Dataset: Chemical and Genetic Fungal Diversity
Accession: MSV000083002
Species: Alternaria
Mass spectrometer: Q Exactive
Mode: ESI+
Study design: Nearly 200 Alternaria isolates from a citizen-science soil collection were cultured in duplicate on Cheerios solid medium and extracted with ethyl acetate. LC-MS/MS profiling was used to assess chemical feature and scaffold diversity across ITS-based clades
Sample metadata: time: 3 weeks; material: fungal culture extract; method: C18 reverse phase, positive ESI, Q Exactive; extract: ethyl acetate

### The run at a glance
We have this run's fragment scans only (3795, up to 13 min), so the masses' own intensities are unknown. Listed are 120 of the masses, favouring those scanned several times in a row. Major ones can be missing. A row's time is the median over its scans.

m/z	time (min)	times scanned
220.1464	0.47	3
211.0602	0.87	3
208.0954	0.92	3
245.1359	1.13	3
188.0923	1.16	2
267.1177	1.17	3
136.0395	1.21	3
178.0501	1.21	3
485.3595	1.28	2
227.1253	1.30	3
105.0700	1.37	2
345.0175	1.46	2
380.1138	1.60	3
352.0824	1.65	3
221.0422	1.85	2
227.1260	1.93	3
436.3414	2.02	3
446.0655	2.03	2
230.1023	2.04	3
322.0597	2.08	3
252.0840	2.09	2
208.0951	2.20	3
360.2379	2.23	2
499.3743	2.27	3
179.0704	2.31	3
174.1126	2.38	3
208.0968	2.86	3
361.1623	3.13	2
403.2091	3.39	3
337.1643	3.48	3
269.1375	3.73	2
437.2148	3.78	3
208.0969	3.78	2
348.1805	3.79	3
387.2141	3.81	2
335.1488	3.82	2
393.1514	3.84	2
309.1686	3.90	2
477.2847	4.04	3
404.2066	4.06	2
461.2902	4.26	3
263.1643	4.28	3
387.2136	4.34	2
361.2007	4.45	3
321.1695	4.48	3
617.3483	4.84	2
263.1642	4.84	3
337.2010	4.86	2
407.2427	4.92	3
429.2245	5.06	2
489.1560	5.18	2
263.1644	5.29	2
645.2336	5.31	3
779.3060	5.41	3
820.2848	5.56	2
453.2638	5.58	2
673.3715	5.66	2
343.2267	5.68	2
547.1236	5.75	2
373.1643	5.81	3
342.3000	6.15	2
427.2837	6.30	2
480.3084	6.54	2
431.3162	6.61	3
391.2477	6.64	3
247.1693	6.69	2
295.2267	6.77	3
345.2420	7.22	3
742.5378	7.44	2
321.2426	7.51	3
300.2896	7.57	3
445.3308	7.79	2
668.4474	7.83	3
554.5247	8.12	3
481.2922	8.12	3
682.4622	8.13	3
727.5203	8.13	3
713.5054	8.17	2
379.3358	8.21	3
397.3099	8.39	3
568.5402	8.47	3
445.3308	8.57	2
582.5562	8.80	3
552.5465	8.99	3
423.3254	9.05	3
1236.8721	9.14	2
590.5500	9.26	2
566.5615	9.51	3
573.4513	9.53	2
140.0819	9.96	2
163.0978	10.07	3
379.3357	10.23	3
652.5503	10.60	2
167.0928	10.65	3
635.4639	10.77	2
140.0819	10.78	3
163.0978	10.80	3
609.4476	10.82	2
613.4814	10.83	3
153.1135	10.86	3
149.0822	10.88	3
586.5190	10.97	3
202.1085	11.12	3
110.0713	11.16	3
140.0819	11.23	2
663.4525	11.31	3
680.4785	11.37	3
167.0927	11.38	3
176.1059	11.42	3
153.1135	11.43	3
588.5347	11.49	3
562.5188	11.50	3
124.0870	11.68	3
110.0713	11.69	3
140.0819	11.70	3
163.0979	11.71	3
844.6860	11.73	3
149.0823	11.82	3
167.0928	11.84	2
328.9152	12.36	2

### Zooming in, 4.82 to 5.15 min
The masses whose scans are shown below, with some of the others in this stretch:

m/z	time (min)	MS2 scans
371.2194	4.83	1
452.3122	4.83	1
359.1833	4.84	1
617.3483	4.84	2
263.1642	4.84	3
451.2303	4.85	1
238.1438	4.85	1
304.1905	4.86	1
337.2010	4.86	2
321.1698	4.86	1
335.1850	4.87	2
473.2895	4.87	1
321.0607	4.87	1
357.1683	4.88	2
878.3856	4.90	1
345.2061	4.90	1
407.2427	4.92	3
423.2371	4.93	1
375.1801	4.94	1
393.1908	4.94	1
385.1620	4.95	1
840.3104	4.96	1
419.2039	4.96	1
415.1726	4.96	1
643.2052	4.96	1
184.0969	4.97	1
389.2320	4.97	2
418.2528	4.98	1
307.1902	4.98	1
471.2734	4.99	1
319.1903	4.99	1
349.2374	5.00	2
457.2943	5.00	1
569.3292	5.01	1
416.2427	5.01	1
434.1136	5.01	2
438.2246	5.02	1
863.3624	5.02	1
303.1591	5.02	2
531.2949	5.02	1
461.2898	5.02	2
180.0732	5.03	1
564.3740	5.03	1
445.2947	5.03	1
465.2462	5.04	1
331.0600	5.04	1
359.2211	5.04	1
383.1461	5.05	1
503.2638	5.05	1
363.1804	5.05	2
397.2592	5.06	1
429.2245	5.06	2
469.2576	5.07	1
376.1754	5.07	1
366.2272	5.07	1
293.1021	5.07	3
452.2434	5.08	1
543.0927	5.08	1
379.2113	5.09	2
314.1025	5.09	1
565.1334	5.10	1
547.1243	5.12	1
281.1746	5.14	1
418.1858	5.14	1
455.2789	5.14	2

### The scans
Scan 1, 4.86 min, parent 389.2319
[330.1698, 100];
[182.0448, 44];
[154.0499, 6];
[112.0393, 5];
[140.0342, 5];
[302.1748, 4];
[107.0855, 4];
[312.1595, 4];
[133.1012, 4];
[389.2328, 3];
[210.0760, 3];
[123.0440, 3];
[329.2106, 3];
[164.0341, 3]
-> Ion formula C23H33O5+; adduct and structure open. A better scan would help confirm this. Much of the strong signal is not assigned to this ion.

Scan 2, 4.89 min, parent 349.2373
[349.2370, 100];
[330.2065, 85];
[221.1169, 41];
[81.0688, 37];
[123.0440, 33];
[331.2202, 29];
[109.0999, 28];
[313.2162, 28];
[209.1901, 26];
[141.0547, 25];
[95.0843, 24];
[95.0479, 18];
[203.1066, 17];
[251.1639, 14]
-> Ion formula C21H33O4+; adduct and structure open. A better scan would help confirm this.

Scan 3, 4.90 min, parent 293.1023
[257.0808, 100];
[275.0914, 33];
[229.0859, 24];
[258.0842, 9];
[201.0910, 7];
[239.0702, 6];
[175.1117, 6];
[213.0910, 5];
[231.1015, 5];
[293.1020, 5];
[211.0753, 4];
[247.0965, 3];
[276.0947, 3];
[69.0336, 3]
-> [M+H]+, C15H16O6, COc1cc(O)c2c(c1)C1=CC(O)C(O)CC1(C)OC2=O, Altenuene [level 2] A positional isomer or stereoisomer could give the same spectrum. Class: Organoheterocyclic compounds > Benzopyrans.
Annotated peaks:
- 201.0910 C13H13O2+ loss of C2H4O4
- 211.0753 C14H11O2+
- 213.0910 C14H13O2+ loss of CH4O4
- 229.0859 C14H13O3+ loss of CH2O2 + H2O
- 231.1015 C14H15O3+ loss of CH2O3
- 239.0702 C15H11O3+ loss of 3 H2O
- 247.0965 C14H15O4+ loss of CH2O2
- 257.0808 C15H13O4+ loss of 2 H2O
- 275.0914 C15H15O5+ loss of H2O
- 293.1020 C15H17O6+ precursor

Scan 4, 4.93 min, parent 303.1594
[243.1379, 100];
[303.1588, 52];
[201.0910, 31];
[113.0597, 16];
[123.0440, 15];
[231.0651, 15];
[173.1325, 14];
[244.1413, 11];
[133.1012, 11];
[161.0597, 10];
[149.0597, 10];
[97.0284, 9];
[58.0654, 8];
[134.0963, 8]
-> Ion formula C18H23O4+; adduct and structure open. (p = 0.97).
Annotated peaks:
- 97.0284 C5H5O2+
- 113.0597 C6H9O2+
- 123.0440 C7H7O2+
- 133.1012 C10H13+
- 149.0597 C9H9O2+
- 161.0597 C10H9O2+
- 173.1325 C13H17+
- 201.0910 C13H13O2+
- 231.0651 C13H11O4+ loss of C5H12
- 243.1379 C16H19O2+ loss of C2H4O2
- 303.1588 C18H23O4+ precursor

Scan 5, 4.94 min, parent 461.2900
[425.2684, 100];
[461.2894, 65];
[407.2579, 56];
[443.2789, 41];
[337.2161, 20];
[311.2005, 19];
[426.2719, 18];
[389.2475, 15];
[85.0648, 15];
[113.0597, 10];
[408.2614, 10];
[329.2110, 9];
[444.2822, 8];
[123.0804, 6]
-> Ion formula C27H41O6+; adduct and structure open. (p = 0.98). Likely class: Steroids and steroid derivatives.
Annotated peaks:
- 85.0648 C5H9O+
- 113.0597 C6H9O2+
- 123.0804 C8H11O+
- 311.2005 C21H27O2+
- 329.2110 C21H29O3+
- 389.2475 C27H33O2+
- 407.2579 C27H35O3+ loss of 3 H2O
- 425.2684 C27H37O4+ loss of 2 H2O
- 443.2789 C27H39O5+ loss of H2O
- 461.2894 C27H41O6+ precursor

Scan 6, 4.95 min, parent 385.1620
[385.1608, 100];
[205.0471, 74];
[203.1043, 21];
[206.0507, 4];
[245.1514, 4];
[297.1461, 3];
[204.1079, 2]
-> Likely formula C20H26O6 ([M+Na]+, ion C20H26NaO6+). (p = 0.98).
Annotated peaks:
- 203.1043 C11H16NaO2+
- 205.0471 C9H10NaO4+
- 245.1514 C14H22NaO2+
- 297.1461 C17H22NaO3+ loss of C3H4O3
- 385.1608 C20H26NaO6+ precursor

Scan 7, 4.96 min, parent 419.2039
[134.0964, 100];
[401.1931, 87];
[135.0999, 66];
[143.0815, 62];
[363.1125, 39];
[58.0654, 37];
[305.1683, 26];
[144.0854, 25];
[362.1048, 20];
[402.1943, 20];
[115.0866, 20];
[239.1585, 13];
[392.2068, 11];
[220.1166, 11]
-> Likely formula C21H32O7 ([M+Na]+, ion C21H32NaO7+).

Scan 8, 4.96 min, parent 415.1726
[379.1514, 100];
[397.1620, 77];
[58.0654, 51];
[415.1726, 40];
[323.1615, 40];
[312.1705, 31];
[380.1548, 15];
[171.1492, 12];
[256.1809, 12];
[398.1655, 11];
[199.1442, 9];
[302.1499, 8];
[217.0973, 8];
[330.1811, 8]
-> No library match. Tentative formulas, best first: C19H23N6O5+ 0.76. Top candidate: [M+H]+ of C19H22N6O5. Assuming C19H23N6O5+: assigned product ions: 397.1620 C19H21N6O4+, 379.1514 C19H19N6O3+, 323.1615 C17H19N6O+, 312.1705 C18H22N3O2+, 302.1499 C16H20N3O3+, 256.1809 C16H22N3+, 217.0973 C12H13N2O2+, 58.0654 C3H8N+. Losses from the precursor: H2O to 397.1620, 2 H2O to 379.1514.

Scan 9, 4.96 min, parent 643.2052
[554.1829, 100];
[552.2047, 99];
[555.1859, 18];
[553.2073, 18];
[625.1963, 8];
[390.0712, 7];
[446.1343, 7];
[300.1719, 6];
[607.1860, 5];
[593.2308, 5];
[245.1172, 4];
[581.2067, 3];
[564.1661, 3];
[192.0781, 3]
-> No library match. Tentative formulas, best first: C36H32N2NaO8+ 0.34.

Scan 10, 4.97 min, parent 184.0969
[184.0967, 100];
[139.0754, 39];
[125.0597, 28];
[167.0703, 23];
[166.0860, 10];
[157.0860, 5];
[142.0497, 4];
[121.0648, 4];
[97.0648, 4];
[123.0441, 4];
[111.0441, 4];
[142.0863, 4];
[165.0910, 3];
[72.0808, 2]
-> Ion formula C9H14NO3+; adduct and structure open. (p = 1.00).
Annotated peaks:
- 72.0808 C4H10N+
- 97.0648 C6H9O+ loss of C3H5NO2
- 111.0441 C6H7O2+ loss of C3H7NO
- 121.0648 C8H9O+ loss of CH5NO2
- 123.0441 C7H7O2+ loss of C2H7NO
- 125.0597 C7H9O2+ loss of C2H5NO
- 139.0754 C8H11O2+ loss of CH3NO
- 142.0497 C6H8NO3+ loss of C3H6
- 142.0863 C7H12NO2+ loss of C2H2O
- 157.0860 C8H13O3+ loss of HCN
- 166.0860 C9H12NO2+ loss of H2O
- 167.0703 C9H11O3+ loss of NH3
- 184.0967 C9H14NO3+ precursor

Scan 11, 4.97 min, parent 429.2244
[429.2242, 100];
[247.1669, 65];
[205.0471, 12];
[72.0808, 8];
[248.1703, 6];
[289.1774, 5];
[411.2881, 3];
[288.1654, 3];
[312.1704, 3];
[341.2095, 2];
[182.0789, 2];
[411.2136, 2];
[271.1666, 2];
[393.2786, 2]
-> Best ion formula, uncertain: C23H34NaO6+. (p = 0.71).
Annotated peaks:
- 205.0471 C9H10NaO4+
- 247.1669 C14H24NaO2+
- 289.1774 C16H26NaO3+
- 429.2242 C23H34NaO6+ precursor

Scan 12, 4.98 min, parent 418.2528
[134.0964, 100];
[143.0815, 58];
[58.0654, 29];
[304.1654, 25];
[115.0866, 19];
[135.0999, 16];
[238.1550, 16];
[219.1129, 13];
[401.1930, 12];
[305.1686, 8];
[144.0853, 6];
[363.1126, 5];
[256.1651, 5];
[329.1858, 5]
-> Likely formula C22H32N4O4 ([M+H]+, ion C22H33N4O4+). (p = 0.90) Likely class: Carboxylic acids and derivatives. The selected precursor is its M+1 isotope peak.

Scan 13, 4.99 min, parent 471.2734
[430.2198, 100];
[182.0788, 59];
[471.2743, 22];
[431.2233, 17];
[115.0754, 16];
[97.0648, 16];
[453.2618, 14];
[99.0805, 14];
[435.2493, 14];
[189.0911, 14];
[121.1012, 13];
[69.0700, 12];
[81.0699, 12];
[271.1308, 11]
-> Ion formula C28H39O6+; adduct and structure open. A better scan would help confirm this. (p = 0.95).
Annotated peaks:
- 69.0700 C5H9+
- 81.0699 C6H9+
- 97.0648 C6H9O+
- 99.0805 C6H11O+
- 115.0754 C6H11O2+
- 189.0911 C12H13O2+
- 471.2743 C28H39O6+ precursor
Ranked candidates for C28H38O6 [M+H]+:
- Asperfloketal B, Cc1c2c(cc3c1C(O)C1OC(=O)CC4C(C)C5OC3(OC5C(C)C(C)C)C41C)CC(O)CC2, p=0.16
- CC1C(O)C2(OC1(C)C)OC13CCC(C2C)C1(C)C(O)C=C1C3=CC(O)C2=CC(=O)CCC12C, p=0.12
- Asperfloketal A, Cc1c2c(cc3c1C(O)C1OC(=O)CC4C(C)C5OC3(OC5C(C)C(C)C)C41C)CCC(O)C2, p=0.06
- Blazeispirol V1, CC1C(O)C2(OC1(C)C)OC13CCC(C2C)C1(C)C=CC1=C3C(O)C(O)C2=CC(=O)CCC21C, p=0.03
- none of these, p=0.63

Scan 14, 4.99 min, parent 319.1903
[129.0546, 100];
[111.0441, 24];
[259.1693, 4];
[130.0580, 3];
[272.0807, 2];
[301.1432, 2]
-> Ion formula C19H27O4+; adduct and structure open. (p = 0.97).
Annotated peaks:
- 111.0441 C6H7O2+
- 129.0546 C6H9O3+

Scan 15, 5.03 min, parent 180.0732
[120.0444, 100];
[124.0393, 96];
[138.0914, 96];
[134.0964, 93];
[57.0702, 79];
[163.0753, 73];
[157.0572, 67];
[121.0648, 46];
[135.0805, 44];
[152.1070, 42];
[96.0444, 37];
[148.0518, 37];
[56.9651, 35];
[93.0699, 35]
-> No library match. No formula scored well. By mass alone: 134.0964 C9H12N+, 96.0444 C5H6NO+, 57.0702 C4H9+.

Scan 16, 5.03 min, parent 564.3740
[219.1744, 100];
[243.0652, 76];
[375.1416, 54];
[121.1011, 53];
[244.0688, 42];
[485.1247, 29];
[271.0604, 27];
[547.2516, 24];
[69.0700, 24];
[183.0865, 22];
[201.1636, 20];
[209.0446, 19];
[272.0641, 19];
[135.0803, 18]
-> Likely formula C28H50O10 ([M+NH4]+, ion C28H54NO10+). (p = 0.94).
Annotated peaks:
- 69.0700 C5H9+
- 135.0803 C9H11O+
- 183.0865 C6H15O6+
- 201.1636 C15H21+
- 209.0446 C10H9O5+
- 219.1744 C15H23O+
- 243.0652 C14H11O4+

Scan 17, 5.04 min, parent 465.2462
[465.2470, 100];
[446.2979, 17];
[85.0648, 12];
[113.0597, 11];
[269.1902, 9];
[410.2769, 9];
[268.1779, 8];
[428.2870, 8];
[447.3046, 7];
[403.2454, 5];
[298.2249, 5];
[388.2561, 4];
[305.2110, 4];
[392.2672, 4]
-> Best ion formula, uncertain: C23H38NaO8+. This ion alone may not settle the call.

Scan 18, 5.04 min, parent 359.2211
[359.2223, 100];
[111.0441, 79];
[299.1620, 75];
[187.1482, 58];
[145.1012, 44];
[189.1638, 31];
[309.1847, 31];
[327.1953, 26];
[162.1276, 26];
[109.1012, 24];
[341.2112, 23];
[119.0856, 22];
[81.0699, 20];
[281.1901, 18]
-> Ion formula C22H31O4+; adduct and structure open. (p = 1.00). Likely class: Prenol lipids.
Annotated peaks:
- 81.0699 C6H9+
- 109.1012 C8H13+
- 111.0441 C6H7O2+
- 119.0856 C9H11+
- 145.1012 C11H13+
- 187.1482 C14H19+
- 189.1638 C14H21+
- 281.1901 C20H25O+ loss of C2H6O3
- 309.1847 C21H25O2+
- 327.1953 C21H27O3+ loss of CH4O
- 341.2112 C22H29O3+ loss of H2O
- 359.2223 C22H31O4+ precursor

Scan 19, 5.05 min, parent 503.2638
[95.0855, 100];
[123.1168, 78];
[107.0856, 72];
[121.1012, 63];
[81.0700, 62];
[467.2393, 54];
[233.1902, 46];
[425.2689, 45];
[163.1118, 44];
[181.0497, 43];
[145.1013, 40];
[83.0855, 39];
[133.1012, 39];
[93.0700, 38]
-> Best ion formula, uncertain: C28H39O8+. (p = 0.81).
Annotated peaks:
- 81.0700 C6H9+
- 83.0855 C6H11+
- 93.0700 C7H9+
- 95.0855 C7H11+
- 107.0856 C8H11+
- 123.1168 C9H15+
- 133.1012 C10H13+
- 145.1013 C11H13+
- 163.1118 C11H15O+
- 181.0497 C9H9O4+
- 233.1902 C16H25O+
- 425.2689 C27H37O4+ loss of CH2O4

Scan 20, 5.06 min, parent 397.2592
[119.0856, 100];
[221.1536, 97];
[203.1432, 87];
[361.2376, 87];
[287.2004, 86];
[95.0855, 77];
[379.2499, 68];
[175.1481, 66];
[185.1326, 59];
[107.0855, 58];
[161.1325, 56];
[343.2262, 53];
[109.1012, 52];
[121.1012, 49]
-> Ion formula C22H37O6+; adduct and structure open. (p = 0.95).
Annotated peaks:
- 95.0855 C7H11+
- 107.0855 C8H11+
- 109.1012 C8H13+
- 119.0856 C9H11+
- 161.1325 C12H17+
- 175.1481 C13H19+
- 185.1326 C14H17+
- 203.1432 C14H19O+
- 221.1536 C14H21O2+
- 287.2004 C19H27O2+
- 343.2262 C22H31O3+ loss of 3 H2O
- 361.2376 C22H33O4+ loss of 2 H2O

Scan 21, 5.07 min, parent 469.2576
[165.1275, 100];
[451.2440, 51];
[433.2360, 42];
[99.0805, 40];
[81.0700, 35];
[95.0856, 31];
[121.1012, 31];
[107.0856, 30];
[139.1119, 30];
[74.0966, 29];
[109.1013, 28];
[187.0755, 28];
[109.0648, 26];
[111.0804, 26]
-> Best ion formula, uncertain: C28H37O6+. A better scan would help confirm this. (p = 0.84).
Annotated peaks:
- 81.0700 C6H9+
- 95.0856 C7H11+
- 99.0805 C6H11O+
- 107.0856 C8H11+
- 109.0648 C7H9O+
- 109.1013 C8H13+
- 111.0804 C7H11O+
- 139.1119 C9H15O+
- 165.1275 C11H17O+
- 187.0755 C12H11O2+
- 433.2360 C28H33O4+ loss of 2 H2O

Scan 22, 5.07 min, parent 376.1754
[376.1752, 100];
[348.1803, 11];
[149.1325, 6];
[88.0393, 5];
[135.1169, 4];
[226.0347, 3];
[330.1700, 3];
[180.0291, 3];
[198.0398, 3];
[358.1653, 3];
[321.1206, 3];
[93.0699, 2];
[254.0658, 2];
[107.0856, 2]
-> Likely formula C20H25NO6 ([M+H]+, ion C20H26NO6+). (p = 0.97).
Annotated peaks:
- 88.0393 C3H6NO2+
- 93.0699 C7H9+
- 107.0856 C8H11+
- 135.1169 C10H15+
- 149.1325 C11H17+
- 180.0291 C8H6NO4+
- 198.0398 C8H8NO5+
- 226.0347 C9H8NO6+
- 254.0658 C11H12NO6+
- 321.1206 C16H19NO6+•
- 330.1700 C19H24NO4+ loss of CH2O2
- 348.1803 C19H26NO5+ loss of CO
- 358.1653 C20H24NO5+ loss of H2O
- 376.1752 C20H26NO6+ precursor

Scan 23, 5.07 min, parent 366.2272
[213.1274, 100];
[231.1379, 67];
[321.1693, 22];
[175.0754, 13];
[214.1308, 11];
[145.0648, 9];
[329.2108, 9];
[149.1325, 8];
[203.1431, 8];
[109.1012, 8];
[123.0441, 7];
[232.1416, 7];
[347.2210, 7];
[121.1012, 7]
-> Likely formula C20H28O5 ([M+NH4]+, ion C20H32NO5+).

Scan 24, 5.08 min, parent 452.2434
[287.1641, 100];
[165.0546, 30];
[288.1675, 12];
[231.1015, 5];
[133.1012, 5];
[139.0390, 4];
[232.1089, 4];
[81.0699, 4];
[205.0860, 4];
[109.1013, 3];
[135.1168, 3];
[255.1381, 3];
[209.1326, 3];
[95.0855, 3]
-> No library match. Tentative formulas, best first: C27H34NO5+ 0.70. Assuming C27H34NO5+: assigned product ions: 287.1641 C18H23O3+, 231.1015 C14H15O3+, 165.0546 C9H9O3+, 139.0390 C7H7O3+, 133.1012 C10H13+.

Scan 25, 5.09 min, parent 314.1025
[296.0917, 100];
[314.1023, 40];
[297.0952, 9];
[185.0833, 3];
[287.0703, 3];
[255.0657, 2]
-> Likely formula C17H15NO5 ([M+H]+, ion C17H16NO5+). (p = 0.83).
Annotated peaks:
- 296.0917 C17H14NO4+ loss of H2O
- 314.1023 C17H16NO5+ precursor

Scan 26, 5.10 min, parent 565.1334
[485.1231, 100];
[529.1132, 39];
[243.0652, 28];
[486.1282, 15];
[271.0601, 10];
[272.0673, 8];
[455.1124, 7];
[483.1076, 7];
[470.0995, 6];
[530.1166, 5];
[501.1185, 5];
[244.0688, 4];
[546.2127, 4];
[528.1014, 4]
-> Likely formula C29H24O12 ([M+H]+, ion C29H25O12+). (p = 0.99).
Annotated peaks:
- 243.0652 C14H11O4+
- 271.0601 C15H11O5+
- 455.1124 C27H19O7+
- 483.1076 C28H19O8+
- 485.1231 C28H21O8+ loss of CH4O4
- 501.1185 C28H21O9+ loss of CH2O2 + H2O
- 529.1132 C29H21O10+ loss of 2 H2O
Ranked candidates for C29H24O12 [M+H]+:
- COc1cc(O)c(C(=O)O)c(-c2c(C)cc(O)c(O)c2-c2c(O)c(O)cc(C)c2-c2cc(O)cc(O)c2C(=O)O)c1 (in silico), p=0.13
- none of these, p=0.87

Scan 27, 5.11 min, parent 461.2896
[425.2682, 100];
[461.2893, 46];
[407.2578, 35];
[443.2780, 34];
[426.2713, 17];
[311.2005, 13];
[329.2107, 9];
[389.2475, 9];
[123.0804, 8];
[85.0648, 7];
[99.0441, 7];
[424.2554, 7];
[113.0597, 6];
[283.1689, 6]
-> Ion formula C27H41O6+; adduct and structure open. (p = 0.98). Likely class: Steroids and steroid derivatives.
Annotated peaks:
- 85.0648 C5H9O+
- 99.0441 C5H7O2+
- 113.0597 C6H9O2+
- 123.0804 C8H11O+
- 283.1689 C19H23O2+
- 311.2005 C21H27O2+
- 329.2107 C21H29O3+
- 389.2475 C27H33O2+
- 407.2578 C27H35O3+ loss of 3 H2O
- 425.2682 C27H37O4+ loss of 2 H2O
- 443.2780 C27H39O5+ loss of H2O
- 461.2893 C27H41O6+ precursor

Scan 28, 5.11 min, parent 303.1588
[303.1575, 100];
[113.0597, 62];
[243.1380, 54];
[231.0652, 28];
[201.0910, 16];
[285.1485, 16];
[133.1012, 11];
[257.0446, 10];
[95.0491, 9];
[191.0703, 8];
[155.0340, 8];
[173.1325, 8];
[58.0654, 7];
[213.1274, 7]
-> Ion formula C18H23O4+; adduct and structure open. (p = 0.97).
Annotated peaks:
- 95.0491 C6H7O+
- 113.0597 C6H9O2+
- 133.1012 C10H13+
- 155.0340 C7H7O4+
- 173.1325 C13H17+
- 191.0703 C11H11O3+
- 201.0910 C13H13O2+
- 213.1274 C15H17O+ loss of C3H6O3
- 231.0652 C13H11O4+ loss of C5H12
- 243.1380 C16H19O2+ loss of C2H4O2
- 285.1485 C18H21O3+ loss of H2O
- 303.1575 C18H23O4+ precursor

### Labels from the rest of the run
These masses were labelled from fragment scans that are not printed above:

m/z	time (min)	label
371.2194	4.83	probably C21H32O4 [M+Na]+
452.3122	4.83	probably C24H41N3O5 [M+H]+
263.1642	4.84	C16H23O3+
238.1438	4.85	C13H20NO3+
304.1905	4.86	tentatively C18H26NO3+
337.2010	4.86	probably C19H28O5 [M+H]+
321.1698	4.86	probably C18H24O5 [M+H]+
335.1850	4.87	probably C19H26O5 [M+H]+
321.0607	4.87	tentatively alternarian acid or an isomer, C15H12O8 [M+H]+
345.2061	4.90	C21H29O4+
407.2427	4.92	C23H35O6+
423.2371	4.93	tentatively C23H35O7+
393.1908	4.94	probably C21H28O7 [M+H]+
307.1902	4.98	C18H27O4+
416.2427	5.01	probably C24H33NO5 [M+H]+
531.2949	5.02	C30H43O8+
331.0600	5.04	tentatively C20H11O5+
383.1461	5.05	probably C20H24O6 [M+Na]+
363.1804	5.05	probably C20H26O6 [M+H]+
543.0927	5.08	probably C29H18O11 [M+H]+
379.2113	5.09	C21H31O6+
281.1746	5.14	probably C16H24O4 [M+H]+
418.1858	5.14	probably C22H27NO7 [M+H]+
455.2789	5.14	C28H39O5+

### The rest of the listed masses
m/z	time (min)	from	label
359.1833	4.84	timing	probably [M+Na]+ of the molecule that gives 337.2010 (C19H28O5)
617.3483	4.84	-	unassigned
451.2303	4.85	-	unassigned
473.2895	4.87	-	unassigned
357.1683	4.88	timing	probably [M+Na]+ of the molecule that gives 335.1850 (C19H26O5)
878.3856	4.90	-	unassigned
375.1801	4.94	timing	probably [M+H-H2O]+ of the molecule that gives 393.1908 (C21H28O7)
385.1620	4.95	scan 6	probably C20H26O6 [M+Na]+
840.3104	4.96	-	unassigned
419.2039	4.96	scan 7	probably C21H32O7 [M+Na]+
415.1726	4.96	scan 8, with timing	probably [M+Na]+ of the molecule that gives 393.1908 (C21H28O7)
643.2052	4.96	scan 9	unassigned
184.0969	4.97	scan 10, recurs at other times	C9H14NO3+ (perhaps background, or a peak's tail)
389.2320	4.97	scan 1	probably C23H33O5+ (the spectrum may be mixed)
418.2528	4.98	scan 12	perhaps an isotope peak of C22H33N4O4+
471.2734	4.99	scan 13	probably C28H39O6+
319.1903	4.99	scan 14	C19H27O4+
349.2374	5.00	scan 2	probably C21H33O4+
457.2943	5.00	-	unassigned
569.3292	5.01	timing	probably [M+Na]+ of the molecule that gives 564.3740 (C28H50O10)
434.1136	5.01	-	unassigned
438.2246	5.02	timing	probably [M+Na]+ of the molecule that gives 416.2427 (C24H33NO5)
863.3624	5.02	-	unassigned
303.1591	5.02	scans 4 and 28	C18H23O4+
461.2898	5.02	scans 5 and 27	C27H41O6+
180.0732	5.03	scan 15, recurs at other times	unassigned (perhaps background, or a peak's tail)
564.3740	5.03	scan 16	probably C28H50O10 [M+NH4]+
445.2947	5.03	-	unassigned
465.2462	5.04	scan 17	tentatively C23H38NaO8+
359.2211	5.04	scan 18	C22H31O4+
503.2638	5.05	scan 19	tentatively C28H39O8+
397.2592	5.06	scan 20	C22H37O6+
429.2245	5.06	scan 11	tentatively C23H34NaO6+
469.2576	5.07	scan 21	tentatively C28H37O6+
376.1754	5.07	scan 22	probably C20H25NO6 [M+H]+
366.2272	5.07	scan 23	probably C20H28O5 [M+NH4]+
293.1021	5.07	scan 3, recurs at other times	putatively Altenuene, C15H16O6 [M+H]+ (perhaps background, or a peak's tail)
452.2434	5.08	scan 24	unassigned
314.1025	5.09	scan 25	probably C17H15NO5 [M+H]+
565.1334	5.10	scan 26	probably C29H24O12 [M+H]+
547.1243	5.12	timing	probably [M+H-H2O]+ of the molecule that gives 565.1334 (C29H24O12)

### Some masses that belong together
- At 4.86 min, 2 masses probably come from one molecule, C19H28O5: 337.2010 [M+H]+ and 359.1833 [M+Na]+.
- At 4.87 min, 2 masses probably come from one molecule, C19H26O5: 335.1850 [M+H]+ and 357.1683 [M+Na]+.
- At 4.94 min, 3 masses probably come from one molecule, C21H28O7: 393.1908 [M+H]+, 415.1726 [M+Na]+ and 375.1801 [M+H-H2O]+.
- At 5.01 min, 2 masses probably come from one molecule, C24H33NO5: 416.2427 [M+H]+ and 438.2246 [M+Na]+.
- At 5.03 min, 2 masses probably come from one molecule, C28H50O10: 564.3740 [M+NH4]+ and 569.3292 [M+Na]+.
- At 5.10 min, 2 masses probably come from one molecule, C29H24O12: 565.1334 [M+H]+ and 547.1243 [M+H-H2O]+.